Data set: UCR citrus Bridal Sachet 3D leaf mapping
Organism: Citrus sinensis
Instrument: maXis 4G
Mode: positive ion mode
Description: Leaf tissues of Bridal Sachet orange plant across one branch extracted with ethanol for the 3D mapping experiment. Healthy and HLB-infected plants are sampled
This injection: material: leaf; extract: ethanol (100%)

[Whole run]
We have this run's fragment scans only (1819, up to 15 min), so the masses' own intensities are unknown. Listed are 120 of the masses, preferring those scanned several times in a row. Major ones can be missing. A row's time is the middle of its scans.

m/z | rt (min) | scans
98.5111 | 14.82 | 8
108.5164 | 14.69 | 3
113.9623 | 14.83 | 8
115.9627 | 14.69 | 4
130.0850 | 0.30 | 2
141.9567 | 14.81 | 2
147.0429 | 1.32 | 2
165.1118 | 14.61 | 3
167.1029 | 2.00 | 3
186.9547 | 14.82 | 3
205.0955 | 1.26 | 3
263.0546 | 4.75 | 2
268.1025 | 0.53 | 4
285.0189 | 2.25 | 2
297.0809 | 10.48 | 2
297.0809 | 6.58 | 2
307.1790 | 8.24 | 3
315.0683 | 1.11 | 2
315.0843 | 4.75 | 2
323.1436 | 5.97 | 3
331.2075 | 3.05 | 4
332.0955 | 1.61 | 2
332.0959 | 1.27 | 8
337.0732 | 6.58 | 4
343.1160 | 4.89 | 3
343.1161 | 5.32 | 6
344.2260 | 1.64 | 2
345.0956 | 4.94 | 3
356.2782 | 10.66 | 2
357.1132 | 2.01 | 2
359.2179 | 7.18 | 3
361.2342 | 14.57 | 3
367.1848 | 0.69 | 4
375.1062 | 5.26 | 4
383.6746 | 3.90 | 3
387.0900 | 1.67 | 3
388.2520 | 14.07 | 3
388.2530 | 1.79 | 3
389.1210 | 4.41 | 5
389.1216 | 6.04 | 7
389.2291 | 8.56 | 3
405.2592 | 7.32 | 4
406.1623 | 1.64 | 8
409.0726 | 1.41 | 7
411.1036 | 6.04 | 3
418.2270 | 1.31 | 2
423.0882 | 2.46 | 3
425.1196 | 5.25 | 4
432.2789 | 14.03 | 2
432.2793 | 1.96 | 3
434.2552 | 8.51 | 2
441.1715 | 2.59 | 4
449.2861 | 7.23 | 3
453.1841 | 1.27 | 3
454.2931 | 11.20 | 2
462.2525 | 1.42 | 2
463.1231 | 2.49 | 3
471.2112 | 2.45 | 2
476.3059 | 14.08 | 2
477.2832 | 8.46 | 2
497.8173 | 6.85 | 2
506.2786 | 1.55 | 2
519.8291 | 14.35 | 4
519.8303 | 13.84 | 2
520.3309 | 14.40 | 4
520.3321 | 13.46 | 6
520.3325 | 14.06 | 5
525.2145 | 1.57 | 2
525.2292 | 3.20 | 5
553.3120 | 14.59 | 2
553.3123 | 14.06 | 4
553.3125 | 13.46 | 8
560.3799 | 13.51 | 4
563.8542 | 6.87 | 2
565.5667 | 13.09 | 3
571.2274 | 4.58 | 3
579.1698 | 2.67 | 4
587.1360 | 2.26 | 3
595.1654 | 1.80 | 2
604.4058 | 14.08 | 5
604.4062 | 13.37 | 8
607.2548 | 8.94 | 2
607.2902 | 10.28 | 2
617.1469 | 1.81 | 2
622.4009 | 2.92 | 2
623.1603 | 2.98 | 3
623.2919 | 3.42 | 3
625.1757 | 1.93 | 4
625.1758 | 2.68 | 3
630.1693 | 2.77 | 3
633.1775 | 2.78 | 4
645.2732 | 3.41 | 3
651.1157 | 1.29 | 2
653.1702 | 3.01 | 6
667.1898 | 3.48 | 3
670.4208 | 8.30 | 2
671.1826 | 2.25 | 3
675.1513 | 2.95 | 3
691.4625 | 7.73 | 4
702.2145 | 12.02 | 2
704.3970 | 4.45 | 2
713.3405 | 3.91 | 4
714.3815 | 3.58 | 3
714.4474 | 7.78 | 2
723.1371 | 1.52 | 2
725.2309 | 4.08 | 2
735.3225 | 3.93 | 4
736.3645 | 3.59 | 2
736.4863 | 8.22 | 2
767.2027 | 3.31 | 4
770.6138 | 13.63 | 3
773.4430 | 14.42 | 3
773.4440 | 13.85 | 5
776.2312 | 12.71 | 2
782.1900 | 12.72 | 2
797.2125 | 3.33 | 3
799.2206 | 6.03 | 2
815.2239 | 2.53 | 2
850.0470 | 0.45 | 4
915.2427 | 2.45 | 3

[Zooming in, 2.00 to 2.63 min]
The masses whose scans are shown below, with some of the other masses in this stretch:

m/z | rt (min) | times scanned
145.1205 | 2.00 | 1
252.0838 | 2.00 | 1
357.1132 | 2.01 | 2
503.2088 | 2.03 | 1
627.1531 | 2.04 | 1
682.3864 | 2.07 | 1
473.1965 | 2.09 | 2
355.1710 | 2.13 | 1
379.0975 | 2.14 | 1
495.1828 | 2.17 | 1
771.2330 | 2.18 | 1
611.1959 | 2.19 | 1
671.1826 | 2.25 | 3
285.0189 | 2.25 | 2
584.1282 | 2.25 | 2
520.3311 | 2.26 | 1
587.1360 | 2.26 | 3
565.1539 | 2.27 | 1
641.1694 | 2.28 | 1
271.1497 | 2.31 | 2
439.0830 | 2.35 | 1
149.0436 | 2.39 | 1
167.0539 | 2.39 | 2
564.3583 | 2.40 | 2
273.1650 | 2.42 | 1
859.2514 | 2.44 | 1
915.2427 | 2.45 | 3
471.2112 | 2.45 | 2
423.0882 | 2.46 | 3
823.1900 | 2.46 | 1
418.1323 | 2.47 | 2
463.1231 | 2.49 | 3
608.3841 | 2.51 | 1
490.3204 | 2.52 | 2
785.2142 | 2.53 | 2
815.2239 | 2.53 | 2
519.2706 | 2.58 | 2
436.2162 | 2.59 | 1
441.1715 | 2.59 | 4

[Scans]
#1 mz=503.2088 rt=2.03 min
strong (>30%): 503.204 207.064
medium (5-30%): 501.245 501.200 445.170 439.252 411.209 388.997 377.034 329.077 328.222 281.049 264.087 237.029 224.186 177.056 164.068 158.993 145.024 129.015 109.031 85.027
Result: Composition C21H36NaO12+; not identified further. Another ion of the same compound would help confirm this.

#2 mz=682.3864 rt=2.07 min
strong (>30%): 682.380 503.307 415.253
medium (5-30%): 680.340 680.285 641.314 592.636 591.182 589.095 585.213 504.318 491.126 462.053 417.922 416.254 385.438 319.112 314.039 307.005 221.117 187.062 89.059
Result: Composition C28H60NO17+; not identified further. This scan alone may not settle the call.

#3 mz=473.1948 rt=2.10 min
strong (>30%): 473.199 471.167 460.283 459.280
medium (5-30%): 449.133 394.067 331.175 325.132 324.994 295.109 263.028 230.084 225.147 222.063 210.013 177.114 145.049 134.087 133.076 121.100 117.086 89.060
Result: Small ions: 89.060 C4H9O2+. Formula: undetermined. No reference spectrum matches.

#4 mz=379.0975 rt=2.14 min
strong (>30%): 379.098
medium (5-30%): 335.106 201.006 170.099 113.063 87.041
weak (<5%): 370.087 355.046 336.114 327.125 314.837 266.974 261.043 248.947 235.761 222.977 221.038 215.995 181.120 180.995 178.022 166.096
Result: Best ion formula, uncertain: C16H20NaO9+. Another ion of the same compound would help confirm this.

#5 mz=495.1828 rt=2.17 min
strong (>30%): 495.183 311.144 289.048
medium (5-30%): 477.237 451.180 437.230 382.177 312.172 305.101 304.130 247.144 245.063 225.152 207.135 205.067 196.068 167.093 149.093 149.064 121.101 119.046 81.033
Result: Best ion formula, uncertain: C24H31O11+. This scan alone may not settle the call.

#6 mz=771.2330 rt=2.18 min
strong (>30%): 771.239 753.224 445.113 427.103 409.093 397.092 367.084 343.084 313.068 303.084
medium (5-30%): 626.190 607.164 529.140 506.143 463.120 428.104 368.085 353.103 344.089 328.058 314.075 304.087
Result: [M+H]+ of C34H42O20; a weak lead is 7-O-[alpha-rhamnosyl-(1->2)-glucosyl]isoscoparin, COc1cc(-c2cc(=O)c3c(O)c(C4OC(CO)C(O)C(O)C4O)c(OC4OC(CO)C(O)C(O)C4OC4OC(C)C(O)C(O)C4O)cc3o2)ccc1O or something close to it. Class: Flavonoids.
Peaks:
  303.084 C16H15O6+
  313.068 C17H13O6+
  343.084 C11H19O12+
  353.103 C20H17O6+
  367.084 C13H19O12+
  397.092 C21H17O8+
  463.120 C22H23O11+
  529.140 C19H29O17+
  753.224 C34H41O19+
  771.239 C34H43O20+ (precursor)

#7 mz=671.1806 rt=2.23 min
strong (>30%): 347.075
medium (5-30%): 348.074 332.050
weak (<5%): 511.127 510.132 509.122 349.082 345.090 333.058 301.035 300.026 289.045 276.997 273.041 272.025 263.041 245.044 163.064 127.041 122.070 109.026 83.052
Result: C29H35O18+; most likely C29H34O18 as [M+H]+. No structure assigned. Class: Flavonoids.
Peaks:
  347.075 C17H15O8+
Chance of each structure for C29H34O18 [M+H]+:
  8% COc1cc(-c2oc3cc(O)c(OC)c(O)c3c(=O)c2OC2OC(COC3OC(CO)C(O)C(O)C3O)C(O)C(O)C2O)ccc1O
  3% Limocitrin 3-O-sophoroside, COc1cc(-c2oc3c(OC)c(O)cc(O)c3c(=O)c2OC2OC(CO)C(O)C(O)C2OC2OC(CO)C(O)C(O)C2O)ccc1O
  3% COc1cc(-c2oc3c(OC)c(O)cc(O)c3c(=O)c2OC2OC(COC3OC(CO)C(O)C(O)C3O)C(O)C(O)C2O)ccc1O (in silico)
  86% none of these

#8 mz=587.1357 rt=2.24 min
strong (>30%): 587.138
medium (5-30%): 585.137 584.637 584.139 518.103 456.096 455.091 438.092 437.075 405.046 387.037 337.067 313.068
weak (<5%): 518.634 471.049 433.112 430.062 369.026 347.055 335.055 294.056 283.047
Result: Best ion formula, uncertain: C26H28NaO14+.
Peaks:
  347.055 C11H16NaO11+
  387.037 C18H11O10+
  405.046 C18H13O11+
  455.091 C21H20NaO10+
  471.049 C20H16NaO12+
  587.138 C26H28NaO14+ (precursor)
Chance of each structure for C26H28O14 [M+Na]+:
  15% Isovitexin 2''-O-arabinoside, O=c1cc(-c2ccc(O)cc2)oc2cc(O)c(C3OC(CO)C(O)C(O)C3OC3OCC(O)C(O)C3O)c(O)c12
  8% O=c1cc(-c2ccc(O)cc2)oc2c(C3OC(CO)C(O)C(O)C3OC3OC(CO)C(O)C3O)c(O)cc(O)c12
  4% O=c1cc(-c2ccc(O)cc2)oc2c(C3OC(CO)C(O)C(O)C3OC3OCC(O)C(O)C3O)c(O)cc(O)c12
  3% Ficuflavoside, O=c1cc(-c2ccc(O)cc2)oc2c(C3OC(CO)C(O)C(O)C3OC3OCC(O)(CO)C3O)c(O)cc(O)c12
  70% none of these

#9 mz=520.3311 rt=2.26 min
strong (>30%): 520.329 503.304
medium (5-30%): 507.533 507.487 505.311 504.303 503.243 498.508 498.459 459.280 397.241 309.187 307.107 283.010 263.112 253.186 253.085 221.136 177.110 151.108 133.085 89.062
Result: Best ion formula, uncertain: C22H50NO12+.
Peaks:
  133.085 C6H13O3+
  177.110 C8H17O4+
  221.136 C10H21O5+
  263.112 C11H19O7+
  459.280 C20H43O11+
  503.304 C22H47O12+
  504.303 C21H46NO12+
  520.329 C22H50NO12+ (precursor)

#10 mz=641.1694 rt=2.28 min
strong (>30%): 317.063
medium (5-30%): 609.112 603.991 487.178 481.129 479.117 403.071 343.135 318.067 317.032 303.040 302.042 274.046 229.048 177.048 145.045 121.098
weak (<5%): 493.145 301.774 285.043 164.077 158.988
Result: C28H33O17+; most likely C28H32O17 as [M+H]+. No structure assigned.
Peaks:
  229.048 C13H9O4+
  285.043 C8H13O11+
  317.032 C8H13O13+
  317.063 C16H13O7+
  343.135 C16H23O8+
  403.071 C12H19O15+
  479.117 C22H23O12+
  481.129 C22H25O12+
  493.145 C27H25O9+
Chance of each structure for C28H32O17 [M+H]+:
  8% Isorhamnetin 3-gentiobioside, COc1cc(-c2oc3cc(O)cc(O)c3c(=O)c2OC2OC(COC3OC(CO)C(O)C(O)C3O)C(O)C(O)C2O)ccc1O
  4% Isorhamnetin 3-sophoroside, COc1cc(-c2oc3cc(O)cc(O)c3c(=O)c2OC2OC(CO)C(O)C(O)C2OC2OC(CO)C(O)C(O)C2O)ccc1O
  88% none of these

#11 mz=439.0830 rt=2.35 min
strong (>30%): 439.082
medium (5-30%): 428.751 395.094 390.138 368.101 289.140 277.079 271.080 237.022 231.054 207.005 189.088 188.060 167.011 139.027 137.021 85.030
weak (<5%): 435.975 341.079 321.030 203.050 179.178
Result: Composition C17H20NaO12+; not identified further. Another ion of the same compound would help confirm this.

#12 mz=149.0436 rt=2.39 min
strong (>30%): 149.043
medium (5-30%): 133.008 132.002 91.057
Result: Best ion formula, uncertain: C5H9O5+. This scan alone may not settle the call.

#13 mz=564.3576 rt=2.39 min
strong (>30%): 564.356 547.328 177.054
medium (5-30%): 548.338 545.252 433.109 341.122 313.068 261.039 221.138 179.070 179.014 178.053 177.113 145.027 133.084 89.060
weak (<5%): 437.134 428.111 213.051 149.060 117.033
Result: [M+NH4]+ of C24H50O13; best candidate, uncertain: dodecaethylene glycol, OCCOCCOCCOCCOCCOCCOCCOCCOCCOCCOCCOCCO. Class: Organooxygen compounds.
Peaks:
  89.060 C4H9O2+
  117.033 C8H5O+
  133.084 C6H13O3+
  145.027 C9H5O2+
  149.060 C9H9O2+
  177.054 C10H9O3+
  179.070 C10H11O3+
  221.138 C10H21O5+
  547.328 C24H51O13+
  564.356 C24H54NO13+ (precursor)
Chance of each structure for C24H50O13 [M+NH4]+:
  68% dodecaethylene glycol, OCCOCCOCCOCCOCCOCCOCCOCCOCCOCCOCCOCCO
  32% none of these

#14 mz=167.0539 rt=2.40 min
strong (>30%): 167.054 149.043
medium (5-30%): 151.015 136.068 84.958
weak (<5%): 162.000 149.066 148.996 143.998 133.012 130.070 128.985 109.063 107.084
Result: Best ion formula, uncertain: C5H11O6+. This scan alone may not settle the call.

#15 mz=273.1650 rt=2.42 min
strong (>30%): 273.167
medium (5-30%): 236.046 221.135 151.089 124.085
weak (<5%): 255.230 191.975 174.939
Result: Composition C12H26NaO5+; not identified further. Another ion of the same compound would help confirm this.

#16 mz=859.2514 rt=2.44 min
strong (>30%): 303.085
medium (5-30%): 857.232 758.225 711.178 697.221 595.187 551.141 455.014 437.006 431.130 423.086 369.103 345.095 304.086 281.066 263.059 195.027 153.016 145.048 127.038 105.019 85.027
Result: Best ion formula, uncertain: C37H47O23+. Class: Flavonoids.
Peaks:
  85.027 C4H5O2+
  105.019 C3H5O4+
  127.038 C6H7O3+
  145.048 C6H9O4+
  195.027 C9H7O5+
  263.059 C6H15O11+
  281.066 C13H13O7+
  303.085 C16H15O6+
  345.095 C18H17O7+
  369.103 C13H21O12+
  423.086 C26H15O6+
  595.187 C24H35O17+
  697.221 C28H41O20+
  711.178 C31H35O19+

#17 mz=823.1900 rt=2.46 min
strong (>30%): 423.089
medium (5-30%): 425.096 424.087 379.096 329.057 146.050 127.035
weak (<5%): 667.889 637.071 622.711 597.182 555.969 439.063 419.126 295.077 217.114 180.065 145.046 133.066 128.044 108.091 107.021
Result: Best ion formula, uncertain: C34H40NaO22+.
Peaks:
  127.035 C4H8NaO3+
  145.046 C4H10NaO4+

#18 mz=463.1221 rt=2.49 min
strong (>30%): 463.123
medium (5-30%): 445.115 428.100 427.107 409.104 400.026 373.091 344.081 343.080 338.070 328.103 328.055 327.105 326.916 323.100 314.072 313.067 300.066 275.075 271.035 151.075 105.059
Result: Composition C22H23O11+; not identified further. This scan alone may not settle the call.

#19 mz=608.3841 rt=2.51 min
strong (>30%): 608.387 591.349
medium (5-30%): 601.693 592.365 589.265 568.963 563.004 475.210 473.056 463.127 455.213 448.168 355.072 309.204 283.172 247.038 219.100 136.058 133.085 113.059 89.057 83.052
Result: Best ion formula, uncertain: C26H58NO14+. This scan alone may not settle the call.

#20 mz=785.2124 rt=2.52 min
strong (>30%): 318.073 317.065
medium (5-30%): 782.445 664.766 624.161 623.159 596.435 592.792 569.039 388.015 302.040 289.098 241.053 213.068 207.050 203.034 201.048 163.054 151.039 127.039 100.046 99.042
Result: C34H41O21+; most likely C34H40O21 as [M+H]+. No structure assigned.
Peaks:
  127.039 C6H7O3+
  151.039 C8H7O3+
  163.054 C13H7+
  203.034 C11H7O4+
  207.050 C7H11O7+
  213.068 C17H9+
  241.053 C7H13O9+
  289.098 C23H13+
  317.065 C16H13O7+
  569.039 C22H17O18+
  623.159 C28H31O16+

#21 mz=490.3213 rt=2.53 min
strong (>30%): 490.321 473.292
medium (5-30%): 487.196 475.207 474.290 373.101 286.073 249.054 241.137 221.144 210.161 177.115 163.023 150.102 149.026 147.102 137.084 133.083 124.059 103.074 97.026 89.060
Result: Composition C21H48NO11+; not identified further. This scan alone may not settle the call.
Peaks:
  89.060 C4H9O2+
  103.074 C5H11O2+
  147.102 C7H15O3+
  163.023 C5H7O6+
  473.292 C21H45O11+
  474.290 C20H44NO11+
  490.321 C21H48NO11+ (precursor)

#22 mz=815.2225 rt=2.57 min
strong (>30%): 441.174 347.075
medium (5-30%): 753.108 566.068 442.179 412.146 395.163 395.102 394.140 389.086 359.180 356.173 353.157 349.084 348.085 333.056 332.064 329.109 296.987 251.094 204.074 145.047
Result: Best ion formula, uncertain: C35H43O22+.
Peaks:
  329.109 C11H21O11+
  347.075 C17H15O8+
  349.084 C24H13O3+
  353.157 C18H25O7+
  359.180 C28H23+
  389.086 C19H17O9+
  395.163 C27H23O3+
  441.174 C21H29O10+

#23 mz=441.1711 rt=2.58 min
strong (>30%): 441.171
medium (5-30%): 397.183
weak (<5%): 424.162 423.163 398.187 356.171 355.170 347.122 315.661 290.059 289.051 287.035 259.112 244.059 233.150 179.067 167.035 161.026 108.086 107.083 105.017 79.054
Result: Best ion formula, uncertain: C19H30NaO10+. This scan alone may not settle the call.
Peaks:
  79.054 C6H7+
  105.017 C3H5O4+
  179.067 C8H12NaO3+
  233.150 C13H22NaO2+
  259.112 C10H20NaO6+
  287.035 C9H12NaO9+
  289.051 C9H14NaO9+
  355.170 C16H28NaO7+
  397.183 C18H30NaO8+
  423.163 C19H28NaO9+
  441.171 C19H30NaO10+ (precursor)

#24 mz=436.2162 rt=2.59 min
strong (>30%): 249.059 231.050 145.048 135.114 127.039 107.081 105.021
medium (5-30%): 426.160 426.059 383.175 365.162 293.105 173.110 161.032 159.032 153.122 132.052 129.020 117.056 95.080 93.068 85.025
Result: Composition C19H34NO10+; not identified further.

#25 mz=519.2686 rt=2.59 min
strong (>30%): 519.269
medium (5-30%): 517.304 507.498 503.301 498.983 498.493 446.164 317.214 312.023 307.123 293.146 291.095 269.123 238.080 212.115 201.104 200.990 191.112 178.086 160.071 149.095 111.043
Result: Best ion formula, uncertain: C27H39N2O8+. This scan alone may not settle the call.

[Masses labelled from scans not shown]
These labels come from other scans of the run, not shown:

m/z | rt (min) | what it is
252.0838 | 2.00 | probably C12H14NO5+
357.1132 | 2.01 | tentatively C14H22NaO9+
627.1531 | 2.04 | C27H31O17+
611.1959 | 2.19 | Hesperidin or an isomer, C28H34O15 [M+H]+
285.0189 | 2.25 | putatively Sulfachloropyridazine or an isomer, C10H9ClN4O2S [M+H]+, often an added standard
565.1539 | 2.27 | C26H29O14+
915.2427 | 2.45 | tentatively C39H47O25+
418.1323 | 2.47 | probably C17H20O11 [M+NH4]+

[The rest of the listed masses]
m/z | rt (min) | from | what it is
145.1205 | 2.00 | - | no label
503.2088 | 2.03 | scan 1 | probably C21H36NaO12+
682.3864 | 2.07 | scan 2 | probably C28H60NO17+
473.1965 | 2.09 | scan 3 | no label
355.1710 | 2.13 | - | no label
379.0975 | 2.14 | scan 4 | tentatively C16H20NaO9+
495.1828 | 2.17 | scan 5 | tentatively C24H31O11+
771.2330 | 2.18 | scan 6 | tentatively 7-O-[alpha-rhamnosyl-(1->2)-glucosyl]isoscoparin or an isomer, C34H42O20 [M+H]+
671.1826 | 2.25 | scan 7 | probably C29H34O18 [M+H]+
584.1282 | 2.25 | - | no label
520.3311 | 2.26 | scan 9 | tentatively C22H50NO12+
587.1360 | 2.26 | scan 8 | tentatively C26H28NaO14+
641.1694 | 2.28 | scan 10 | probably C28H32O17 [M+H]+
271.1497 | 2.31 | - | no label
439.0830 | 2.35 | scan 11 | probably C17H20NaO12+
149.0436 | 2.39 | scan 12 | tentatively C5H9O5+
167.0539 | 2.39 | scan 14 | tentatively C5H11O6+
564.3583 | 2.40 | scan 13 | tentatively dodecaethylene glycol, C24H50O13 [M+NH4]+, usually a lab contaminant
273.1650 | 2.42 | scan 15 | probably C12H26NaO5+
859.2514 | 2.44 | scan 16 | tentatively C37H47O23+
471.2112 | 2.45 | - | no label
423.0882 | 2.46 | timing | probably [M+Na]+ of the molecule that gives 418.1323 (C17H20O11)
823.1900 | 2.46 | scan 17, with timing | probably [2M+Na]+ of the molecule that gives 418.1323 (C17H20O11)
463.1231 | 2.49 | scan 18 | probably C22H23O11+
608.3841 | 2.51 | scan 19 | tentatively C26H58NO14+
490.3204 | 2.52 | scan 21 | probably C21H48NO11+
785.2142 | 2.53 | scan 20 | probably C34H40O21 [M+H]+
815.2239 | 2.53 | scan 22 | tentatively C35H43O22+
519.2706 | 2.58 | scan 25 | tentatively C27H39N2O8+
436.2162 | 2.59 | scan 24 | probably C19H34NO10+
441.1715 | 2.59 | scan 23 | tentatively C19H30NaO10+

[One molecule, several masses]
- At 2.47 min, 3 masses probably come from one molecule, C17H20O11: 418.1323 [M+NH4]+, 423.0882 [M+Na]+ and 823.1900 [2M+Na]+.